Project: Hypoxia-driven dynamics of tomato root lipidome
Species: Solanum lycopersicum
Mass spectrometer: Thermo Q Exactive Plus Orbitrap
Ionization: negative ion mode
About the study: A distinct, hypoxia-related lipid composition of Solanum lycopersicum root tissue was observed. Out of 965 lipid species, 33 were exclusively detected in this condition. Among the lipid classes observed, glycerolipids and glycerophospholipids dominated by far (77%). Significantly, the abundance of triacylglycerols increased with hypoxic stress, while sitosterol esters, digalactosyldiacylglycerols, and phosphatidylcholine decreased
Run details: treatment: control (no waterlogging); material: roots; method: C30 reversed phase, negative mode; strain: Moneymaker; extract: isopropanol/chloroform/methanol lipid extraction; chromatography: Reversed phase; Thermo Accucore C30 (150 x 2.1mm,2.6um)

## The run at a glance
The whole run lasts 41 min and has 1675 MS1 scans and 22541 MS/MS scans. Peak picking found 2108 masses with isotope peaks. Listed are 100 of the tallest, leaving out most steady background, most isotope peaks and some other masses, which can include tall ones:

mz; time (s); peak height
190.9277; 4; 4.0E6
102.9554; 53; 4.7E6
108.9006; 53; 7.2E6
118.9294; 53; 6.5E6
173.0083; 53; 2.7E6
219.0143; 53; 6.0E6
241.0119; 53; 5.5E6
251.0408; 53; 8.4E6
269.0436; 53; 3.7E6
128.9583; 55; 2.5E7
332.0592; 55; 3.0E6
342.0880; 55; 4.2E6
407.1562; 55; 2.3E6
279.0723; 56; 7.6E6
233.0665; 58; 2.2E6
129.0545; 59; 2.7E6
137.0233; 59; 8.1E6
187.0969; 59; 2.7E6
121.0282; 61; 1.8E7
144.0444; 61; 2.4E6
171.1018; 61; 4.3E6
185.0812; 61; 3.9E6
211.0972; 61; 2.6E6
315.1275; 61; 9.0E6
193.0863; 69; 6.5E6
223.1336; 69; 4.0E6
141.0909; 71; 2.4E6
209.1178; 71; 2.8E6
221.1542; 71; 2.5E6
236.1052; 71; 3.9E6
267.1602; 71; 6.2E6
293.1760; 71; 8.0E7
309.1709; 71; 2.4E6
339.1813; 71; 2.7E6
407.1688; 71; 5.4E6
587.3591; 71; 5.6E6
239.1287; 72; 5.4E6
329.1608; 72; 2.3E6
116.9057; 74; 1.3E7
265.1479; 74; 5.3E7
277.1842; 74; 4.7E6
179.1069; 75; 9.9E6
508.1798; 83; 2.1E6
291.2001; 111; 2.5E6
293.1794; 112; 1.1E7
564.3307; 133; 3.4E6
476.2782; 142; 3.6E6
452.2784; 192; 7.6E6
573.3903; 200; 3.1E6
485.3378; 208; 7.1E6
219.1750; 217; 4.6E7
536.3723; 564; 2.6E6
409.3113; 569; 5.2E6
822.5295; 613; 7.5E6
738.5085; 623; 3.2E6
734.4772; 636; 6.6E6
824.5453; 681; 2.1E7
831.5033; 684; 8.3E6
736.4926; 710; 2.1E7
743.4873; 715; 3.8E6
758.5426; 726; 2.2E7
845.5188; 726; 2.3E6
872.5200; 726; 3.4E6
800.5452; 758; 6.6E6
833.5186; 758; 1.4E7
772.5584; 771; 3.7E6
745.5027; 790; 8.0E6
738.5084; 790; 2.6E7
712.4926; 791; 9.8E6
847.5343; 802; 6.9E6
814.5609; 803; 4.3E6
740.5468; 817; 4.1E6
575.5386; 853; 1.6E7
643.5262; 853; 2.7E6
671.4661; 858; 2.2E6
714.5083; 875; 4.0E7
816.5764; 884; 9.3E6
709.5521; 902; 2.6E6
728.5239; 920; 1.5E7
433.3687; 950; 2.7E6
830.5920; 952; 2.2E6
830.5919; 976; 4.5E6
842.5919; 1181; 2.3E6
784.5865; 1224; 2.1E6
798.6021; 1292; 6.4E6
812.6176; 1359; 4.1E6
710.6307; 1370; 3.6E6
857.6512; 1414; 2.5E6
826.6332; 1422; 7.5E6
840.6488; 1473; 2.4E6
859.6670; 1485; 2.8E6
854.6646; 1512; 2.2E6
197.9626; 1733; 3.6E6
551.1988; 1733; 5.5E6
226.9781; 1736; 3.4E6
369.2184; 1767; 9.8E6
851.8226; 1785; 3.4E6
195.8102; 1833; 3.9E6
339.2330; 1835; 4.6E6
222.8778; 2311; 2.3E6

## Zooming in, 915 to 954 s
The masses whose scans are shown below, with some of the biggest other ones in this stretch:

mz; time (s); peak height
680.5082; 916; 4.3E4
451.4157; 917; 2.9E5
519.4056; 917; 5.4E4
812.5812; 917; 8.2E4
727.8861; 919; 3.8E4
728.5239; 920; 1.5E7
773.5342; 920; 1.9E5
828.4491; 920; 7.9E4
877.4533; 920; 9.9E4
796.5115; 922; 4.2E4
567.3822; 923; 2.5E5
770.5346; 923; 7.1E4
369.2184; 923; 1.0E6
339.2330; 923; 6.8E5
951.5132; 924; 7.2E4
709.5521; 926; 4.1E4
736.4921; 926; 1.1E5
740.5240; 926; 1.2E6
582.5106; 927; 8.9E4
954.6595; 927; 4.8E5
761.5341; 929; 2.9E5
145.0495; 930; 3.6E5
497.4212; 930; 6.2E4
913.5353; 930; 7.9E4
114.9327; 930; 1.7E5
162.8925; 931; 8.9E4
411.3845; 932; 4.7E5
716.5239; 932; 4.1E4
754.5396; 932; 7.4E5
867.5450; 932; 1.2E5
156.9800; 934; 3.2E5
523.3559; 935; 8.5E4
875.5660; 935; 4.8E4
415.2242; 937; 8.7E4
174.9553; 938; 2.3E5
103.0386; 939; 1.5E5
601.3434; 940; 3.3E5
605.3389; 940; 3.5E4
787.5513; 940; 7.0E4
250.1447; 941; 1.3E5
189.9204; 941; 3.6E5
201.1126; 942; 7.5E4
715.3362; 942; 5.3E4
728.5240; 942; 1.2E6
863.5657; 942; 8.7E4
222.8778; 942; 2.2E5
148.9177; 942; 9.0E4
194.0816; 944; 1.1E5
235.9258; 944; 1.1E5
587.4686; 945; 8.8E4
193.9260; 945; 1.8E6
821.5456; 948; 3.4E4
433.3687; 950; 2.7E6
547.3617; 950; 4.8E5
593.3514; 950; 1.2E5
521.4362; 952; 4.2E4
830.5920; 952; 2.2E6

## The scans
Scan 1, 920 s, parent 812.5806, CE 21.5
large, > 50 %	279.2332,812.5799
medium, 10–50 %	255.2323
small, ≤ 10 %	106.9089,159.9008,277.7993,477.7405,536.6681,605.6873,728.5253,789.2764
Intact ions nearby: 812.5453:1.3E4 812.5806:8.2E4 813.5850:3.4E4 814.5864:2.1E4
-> Ion formula probably C45H83NO9P-. Confidence 0.60.
Chance of each structure for C45H84NO9P [M-H]-:
- 0.10 CCCCCC=CCC=CCCCCCCCC(=O)OC(COC(=O)CCCCCCCCCCCCCCC)COP(=O)(O)OCCNC(=O)CCCCC
- 0.10 CCCCCCC=CC=CCCCCCCCC(=O)OCC(COP(=O)(O)OCCNC(=O)CCCCC)OC(=O)CCCCCCCCCCCCCCC
- 0.80 other
Peaks:
- 812.5799 C45H83NO9P- precursor
- 728.5253 C40H75NO8P-
- 279.2332 C18H31O2-
- 255.2323 C16H31O2-

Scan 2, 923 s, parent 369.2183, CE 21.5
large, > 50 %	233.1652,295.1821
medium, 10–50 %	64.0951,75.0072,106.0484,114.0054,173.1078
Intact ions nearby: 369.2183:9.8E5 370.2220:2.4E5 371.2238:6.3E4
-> Ion formula probably C22H29N2O3-. This scan alone may not settle the call. Confidence 0.79.
Peaks:
- 295.1821 C19H23N2O-
- 233.1652 C14H21N2O-
- 173.1078 C11H13N2-

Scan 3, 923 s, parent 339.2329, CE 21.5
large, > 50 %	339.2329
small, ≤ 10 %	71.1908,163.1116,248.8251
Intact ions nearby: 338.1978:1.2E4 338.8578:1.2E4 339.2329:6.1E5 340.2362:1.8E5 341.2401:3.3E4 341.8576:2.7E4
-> [M-H]- of C23H32O2, probably 2,2`-Methylenebis(6-tert-butyl-p-cresol), Cc1cc(Cc2cc(C)cc(C(C)(C)C)c2O)c(O)c(C(C)(C)C)c1.

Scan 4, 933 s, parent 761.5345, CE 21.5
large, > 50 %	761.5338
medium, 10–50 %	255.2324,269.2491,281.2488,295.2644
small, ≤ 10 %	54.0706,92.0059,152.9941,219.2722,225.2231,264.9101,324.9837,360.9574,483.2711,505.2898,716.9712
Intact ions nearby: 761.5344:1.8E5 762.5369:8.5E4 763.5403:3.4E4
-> C41H78O10P-; most likely C41H79O10P as [M-H]-. No structure assigned. Confidence 0.96.
Peaks:
- 761.5338 C41H78O10P- precursor
- 295.2644 C19H35O2-
- 281.2488 C18H33O2-
- 269.2491 C17H33O2-
- 255.2324 C16H31O2-
- 225.2231 C15H29O-

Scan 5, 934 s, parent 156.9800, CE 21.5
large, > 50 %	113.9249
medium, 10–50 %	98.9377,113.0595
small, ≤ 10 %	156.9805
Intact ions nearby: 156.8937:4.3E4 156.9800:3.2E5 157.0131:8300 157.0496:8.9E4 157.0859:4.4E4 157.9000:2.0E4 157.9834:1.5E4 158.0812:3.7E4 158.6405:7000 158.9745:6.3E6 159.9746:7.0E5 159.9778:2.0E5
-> Likely inorganic or metal-containing ion. Confidence 0.80.

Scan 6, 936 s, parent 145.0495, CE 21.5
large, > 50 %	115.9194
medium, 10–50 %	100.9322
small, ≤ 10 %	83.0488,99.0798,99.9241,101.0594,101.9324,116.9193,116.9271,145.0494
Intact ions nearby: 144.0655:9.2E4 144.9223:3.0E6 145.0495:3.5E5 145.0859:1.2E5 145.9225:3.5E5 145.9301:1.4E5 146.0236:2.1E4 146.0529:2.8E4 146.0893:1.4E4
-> Likely inorganic or metal-containing ion. Confidence 0.80. The spectrum may be mixed.

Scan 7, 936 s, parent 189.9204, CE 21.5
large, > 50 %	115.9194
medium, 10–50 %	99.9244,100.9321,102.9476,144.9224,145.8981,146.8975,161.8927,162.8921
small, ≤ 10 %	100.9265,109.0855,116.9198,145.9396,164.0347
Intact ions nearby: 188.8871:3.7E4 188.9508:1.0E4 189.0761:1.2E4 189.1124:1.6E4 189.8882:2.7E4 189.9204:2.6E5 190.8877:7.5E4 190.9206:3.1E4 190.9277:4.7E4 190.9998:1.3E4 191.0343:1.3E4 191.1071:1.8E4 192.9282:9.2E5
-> Likely inorganic or metal-containing ion. Confidence 0.80.

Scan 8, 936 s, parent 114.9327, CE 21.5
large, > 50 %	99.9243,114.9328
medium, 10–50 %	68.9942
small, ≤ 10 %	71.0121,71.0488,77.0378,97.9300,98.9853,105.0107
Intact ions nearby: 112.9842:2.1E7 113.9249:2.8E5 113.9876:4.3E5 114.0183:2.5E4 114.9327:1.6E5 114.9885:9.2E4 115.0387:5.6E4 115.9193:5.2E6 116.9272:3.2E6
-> Likely inorganic or metal-containing ion. This scan alone may not settle the call. Confidence 0.78. The spectrum may be mixed.

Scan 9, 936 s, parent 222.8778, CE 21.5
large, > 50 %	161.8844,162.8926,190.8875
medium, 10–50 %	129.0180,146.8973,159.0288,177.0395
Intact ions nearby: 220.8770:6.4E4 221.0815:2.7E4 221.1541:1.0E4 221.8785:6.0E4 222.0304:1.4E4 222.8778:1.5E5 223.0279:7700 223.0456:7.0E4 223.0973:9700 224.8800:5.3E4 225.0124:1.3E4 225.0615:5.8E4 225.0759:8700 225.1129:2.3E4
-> Likely inorganic or metal-containing ion. Confidence 0.80.

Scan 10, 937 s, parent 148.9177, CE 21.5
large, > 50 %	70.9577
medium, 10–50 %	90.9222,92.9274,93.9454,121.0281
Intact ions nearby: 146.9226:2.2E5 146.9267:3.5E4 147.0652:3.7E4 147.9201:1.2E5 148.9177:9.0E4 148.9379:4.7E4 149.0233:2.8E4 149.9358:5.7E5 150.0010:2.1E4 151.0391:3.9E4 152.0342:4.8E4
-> Likely inorganic or metal-containing ion. Confidence 0.65.

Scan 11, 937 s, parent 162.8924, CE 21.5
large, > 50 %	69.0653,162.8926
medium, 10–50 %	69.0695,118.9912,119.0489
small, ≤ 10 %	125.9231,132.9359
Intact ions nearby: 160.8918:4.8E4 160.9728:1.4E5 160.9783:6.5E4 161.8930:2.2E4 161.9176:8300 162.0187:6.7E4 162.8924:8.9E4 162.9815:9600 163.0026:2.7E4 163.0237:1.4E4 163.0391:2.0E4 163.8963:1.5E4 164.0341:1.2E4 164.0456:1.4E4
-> Likely inorganic or metal-containing ion. This scan alone may not settle the call. Confidence 0.78.

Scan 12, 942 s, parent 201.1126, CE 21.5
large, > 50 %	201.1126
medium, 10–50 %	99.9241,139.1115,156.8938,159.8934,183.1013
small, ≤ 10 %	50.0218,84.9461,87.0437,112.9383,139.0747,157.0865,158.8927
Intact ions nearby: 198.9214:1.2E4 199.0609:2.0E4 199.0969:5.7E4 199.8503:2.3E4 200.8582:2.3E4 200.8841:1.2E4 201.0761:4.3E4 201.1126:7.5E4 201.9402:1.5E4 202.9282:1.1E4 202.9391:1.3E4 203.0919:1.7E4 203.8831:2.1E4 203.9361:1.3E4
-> Ion formula probably C10H17O4-. This scan alone may not settle the call. The spectrum may be mixed.

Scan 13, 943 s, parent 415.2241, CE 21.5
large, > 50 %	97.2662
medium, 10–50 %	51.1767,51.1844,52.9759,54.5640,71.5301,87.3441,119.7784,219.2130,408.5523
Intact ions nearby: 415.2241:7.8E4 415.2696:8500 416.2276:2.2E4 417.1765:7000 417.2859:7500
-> Ion formula probably C23H31N2O5-. Another ion of the same compound would help confirm this. Much of the strong signal is not assigned to this ion.

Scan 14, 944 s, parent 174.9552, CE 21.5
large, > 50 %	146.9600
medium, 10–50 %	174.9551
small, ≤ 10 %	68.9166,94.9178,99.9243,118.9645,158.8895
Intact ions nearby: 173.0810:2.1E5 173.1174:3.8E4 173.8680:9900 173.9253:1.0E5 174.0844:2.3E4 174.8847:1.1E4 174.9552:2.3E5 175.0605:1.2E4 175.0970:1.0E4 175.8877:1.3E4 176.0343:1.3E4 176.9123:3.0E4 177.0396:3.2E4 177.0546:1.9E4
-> Likely inorganic or metal-containing ion. This scan alone may not settle the call. Confidence 0.78.

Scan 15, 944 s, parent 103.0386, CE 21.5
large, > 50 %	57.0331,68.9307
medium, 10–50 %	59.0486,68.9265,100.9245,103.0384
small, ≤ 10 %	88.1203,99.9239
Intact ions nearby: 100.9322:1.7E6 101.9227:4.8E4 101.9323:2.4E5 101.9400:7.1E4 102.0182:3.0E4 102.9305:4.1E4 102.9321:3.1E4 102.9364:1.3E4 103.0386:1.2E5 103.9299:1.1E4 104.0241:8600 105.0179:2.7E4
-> Losses from the precursor: CO2 to 59.0486, CH2O2 to 57.0331.

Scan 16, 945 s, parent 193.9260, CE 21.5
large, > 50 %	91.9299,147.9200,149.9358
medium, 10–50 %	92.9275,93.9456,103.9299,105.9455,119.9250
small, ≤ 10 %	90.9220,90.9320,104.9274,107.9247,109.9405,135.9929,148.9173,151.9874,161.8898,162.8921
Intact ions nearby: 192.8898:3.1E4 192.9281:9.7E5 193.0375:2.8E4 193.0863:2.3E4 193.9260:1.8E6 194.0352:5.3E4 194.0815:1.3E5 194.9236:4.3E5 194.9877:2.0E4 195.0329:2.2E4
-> Likely inorganic or metal-containing ion. Confidence 0.80.

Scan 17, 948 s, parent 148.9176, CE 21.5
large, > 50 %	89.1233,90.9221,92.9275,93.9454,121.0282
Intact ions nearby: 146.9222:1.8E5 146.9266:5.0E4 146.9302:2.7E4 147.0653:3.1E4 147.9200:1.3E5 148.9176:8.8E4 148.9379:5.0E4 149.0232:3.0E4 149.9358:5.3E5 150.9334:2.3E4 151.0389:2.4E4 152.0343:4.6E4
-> Likely inorganic or metal-containing ion. Confidence 0.80.

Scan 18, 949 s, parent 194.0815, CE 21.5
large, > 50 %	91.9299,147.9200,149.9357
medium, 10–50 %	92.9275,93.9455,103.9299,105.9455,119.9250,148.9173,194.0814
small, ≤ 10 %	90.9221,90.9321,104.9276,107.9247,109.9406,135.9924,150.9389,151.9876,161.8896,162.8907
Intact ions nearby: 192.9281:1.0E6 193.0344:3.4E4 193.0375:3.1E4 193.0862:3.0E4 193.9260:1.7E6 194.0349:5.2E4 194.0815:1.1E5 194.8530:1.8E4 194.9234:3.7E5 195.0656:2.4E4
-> Likely inorganic or metal-containing ion. Confidence 0.80. The spectrum may be mixed.

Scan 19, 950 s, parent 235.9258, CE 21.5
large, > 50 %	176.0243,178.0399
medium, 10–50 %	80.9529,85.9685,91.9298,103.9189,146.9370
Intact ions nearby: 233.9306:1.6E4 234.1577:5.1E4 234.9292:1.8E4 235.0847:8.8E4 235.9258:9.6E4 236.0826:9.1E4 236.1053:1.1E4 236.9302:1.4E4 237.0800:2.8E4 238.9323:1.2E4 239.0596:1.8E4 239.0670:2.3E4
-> Likely inorganic or metal-containing ion. This scan alone may not settle the call. Confidence 0.78. The spectrum may be mixed.

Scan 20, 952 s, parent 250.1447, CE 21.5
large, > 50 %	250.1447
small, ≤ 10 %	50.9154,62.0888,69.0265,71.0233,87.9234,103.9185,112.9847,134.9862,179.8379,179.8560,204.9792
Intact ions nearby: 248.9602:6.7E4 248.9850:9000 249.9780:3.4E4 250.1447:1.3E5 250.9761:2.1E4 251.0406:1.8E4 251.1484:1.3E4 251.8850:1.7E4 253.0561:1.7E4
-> Likely inorganic or metal-containing ion. This scan alone may not settle the call. Confidence 0.78.

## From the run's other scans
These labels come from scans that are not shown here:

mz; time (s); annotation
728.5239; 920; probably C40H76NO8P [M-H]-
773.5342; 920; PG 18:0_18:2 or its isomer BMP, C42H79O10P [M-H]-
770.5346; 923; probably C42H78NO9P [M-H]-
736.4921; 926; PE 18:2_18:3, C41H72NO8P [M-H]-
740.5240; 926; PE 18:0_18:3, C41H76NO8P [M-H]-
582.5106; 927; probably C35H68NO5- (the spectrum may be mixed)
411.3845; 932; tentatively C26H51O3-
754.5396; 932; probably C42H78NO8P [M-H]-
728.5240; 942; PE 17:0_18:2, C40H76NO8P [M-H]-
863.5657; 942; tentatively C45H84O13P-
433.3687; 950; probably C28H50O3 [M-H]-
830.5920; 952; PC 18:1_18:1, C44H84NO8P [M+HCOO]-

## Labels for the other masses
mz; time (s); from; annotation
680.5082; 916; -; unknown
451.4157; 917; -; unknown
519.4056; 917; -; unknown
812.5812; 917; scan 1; tentatively C45H83NO9P-
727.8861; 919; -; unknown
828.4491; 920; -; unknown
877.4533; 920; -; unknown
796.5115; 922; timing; probably [M-H+HCOONa]- of the molecule that gives 728.5239 (C40H76NO8P)
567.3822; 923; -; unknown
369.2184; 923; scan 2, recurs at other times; tentatively C22H29N2O3- (perhaps background, or a peak's tail)
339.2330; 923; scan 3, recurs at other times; likely 2,2`-Methylenebis(6-tert-butyl-p-cresol), C23H32O2 [M-H]-, usually a lab contaminant (perhaps background, or a peak's tail)
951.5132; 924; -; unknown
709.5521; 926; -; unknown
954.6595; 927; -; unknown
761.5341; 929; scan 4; probably C41H79O10P [M-H]-
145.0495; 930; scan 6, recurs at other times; probably an inorganic or metal-containing ion (perhaps background, or a peak's tail)
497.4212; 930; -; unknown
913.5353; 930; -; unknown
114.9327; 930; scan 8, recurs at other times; probably an inorganic or metal-containing ion (perhaps background, or a peak's tail)
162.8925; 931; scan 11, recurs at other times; probably an inorganic or metal-containing ion (perhaps background, or a peak's tail)
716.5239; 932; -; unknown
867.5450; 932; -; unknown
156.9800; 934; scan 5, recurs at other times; probably an inorganic or metal-containing ion (perhaps background, or a peak's tail)
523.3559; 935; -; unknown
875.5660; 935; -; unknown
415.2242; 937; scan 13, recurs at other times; tentatively C23H31N2O5- (the spectrum may be mixed) (perhaps background, or a peak's tail)
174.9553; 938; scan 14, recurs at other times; probably an inorganic or metal-containing ion (perhaps background, or a peak's tail)
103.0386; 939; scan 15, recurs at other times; unknown (perhaps background, or a peak's tail)
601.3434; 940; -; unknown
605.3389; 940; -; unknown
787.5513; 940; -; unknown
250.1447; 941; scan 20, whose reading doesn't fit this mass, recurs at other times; unknown (perhaps background, or a peak's tail)
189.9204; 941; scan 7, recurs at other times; probably an inorganic or metal-containing ion (perhaps background, or a peak's tail)
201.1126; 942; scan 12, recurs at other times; tentatively C10H17O4- (the spectrum may be mixed) (perhaps background, or a peak's tail)
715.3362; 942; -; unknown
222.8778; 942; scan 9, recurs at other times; probably an inorganic or metal-containing ion (perhaps background, or a peak's tail)
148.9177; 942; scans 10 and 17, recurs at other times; probably an inorganic or metal-containing ion (perhaps background, or a peak's tail)
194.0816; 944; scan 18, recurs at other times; probably an inorganic or metal-containing ion (perhaps background, or a peak's tail)
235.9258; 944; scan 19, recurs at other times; probably an inorganic or metal-containing ion (perhaps background, or a peak's tail)
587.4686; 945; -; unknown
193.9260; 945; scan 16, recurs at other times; probably an inorganic or metal-containing ion (perhaps background, or a peak's tail)
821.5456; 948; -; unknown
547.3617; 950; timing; probably [M+CF3COO]- of the molecule that gives 433.3687 (C28H50O3)
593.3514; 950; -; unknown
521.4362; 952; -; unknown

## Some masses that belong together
- At 920 s, 2 masses probably come from one molecule, C40H76NO8P: 728.5239 [M-H]- and 796.5115 [M-H+HCOONa]-.
- At 950 s, 2 masses probably come from one molecule, C28H50O3: 433.3687 [M-H]- and 547.3617 [M+CF3COO]-.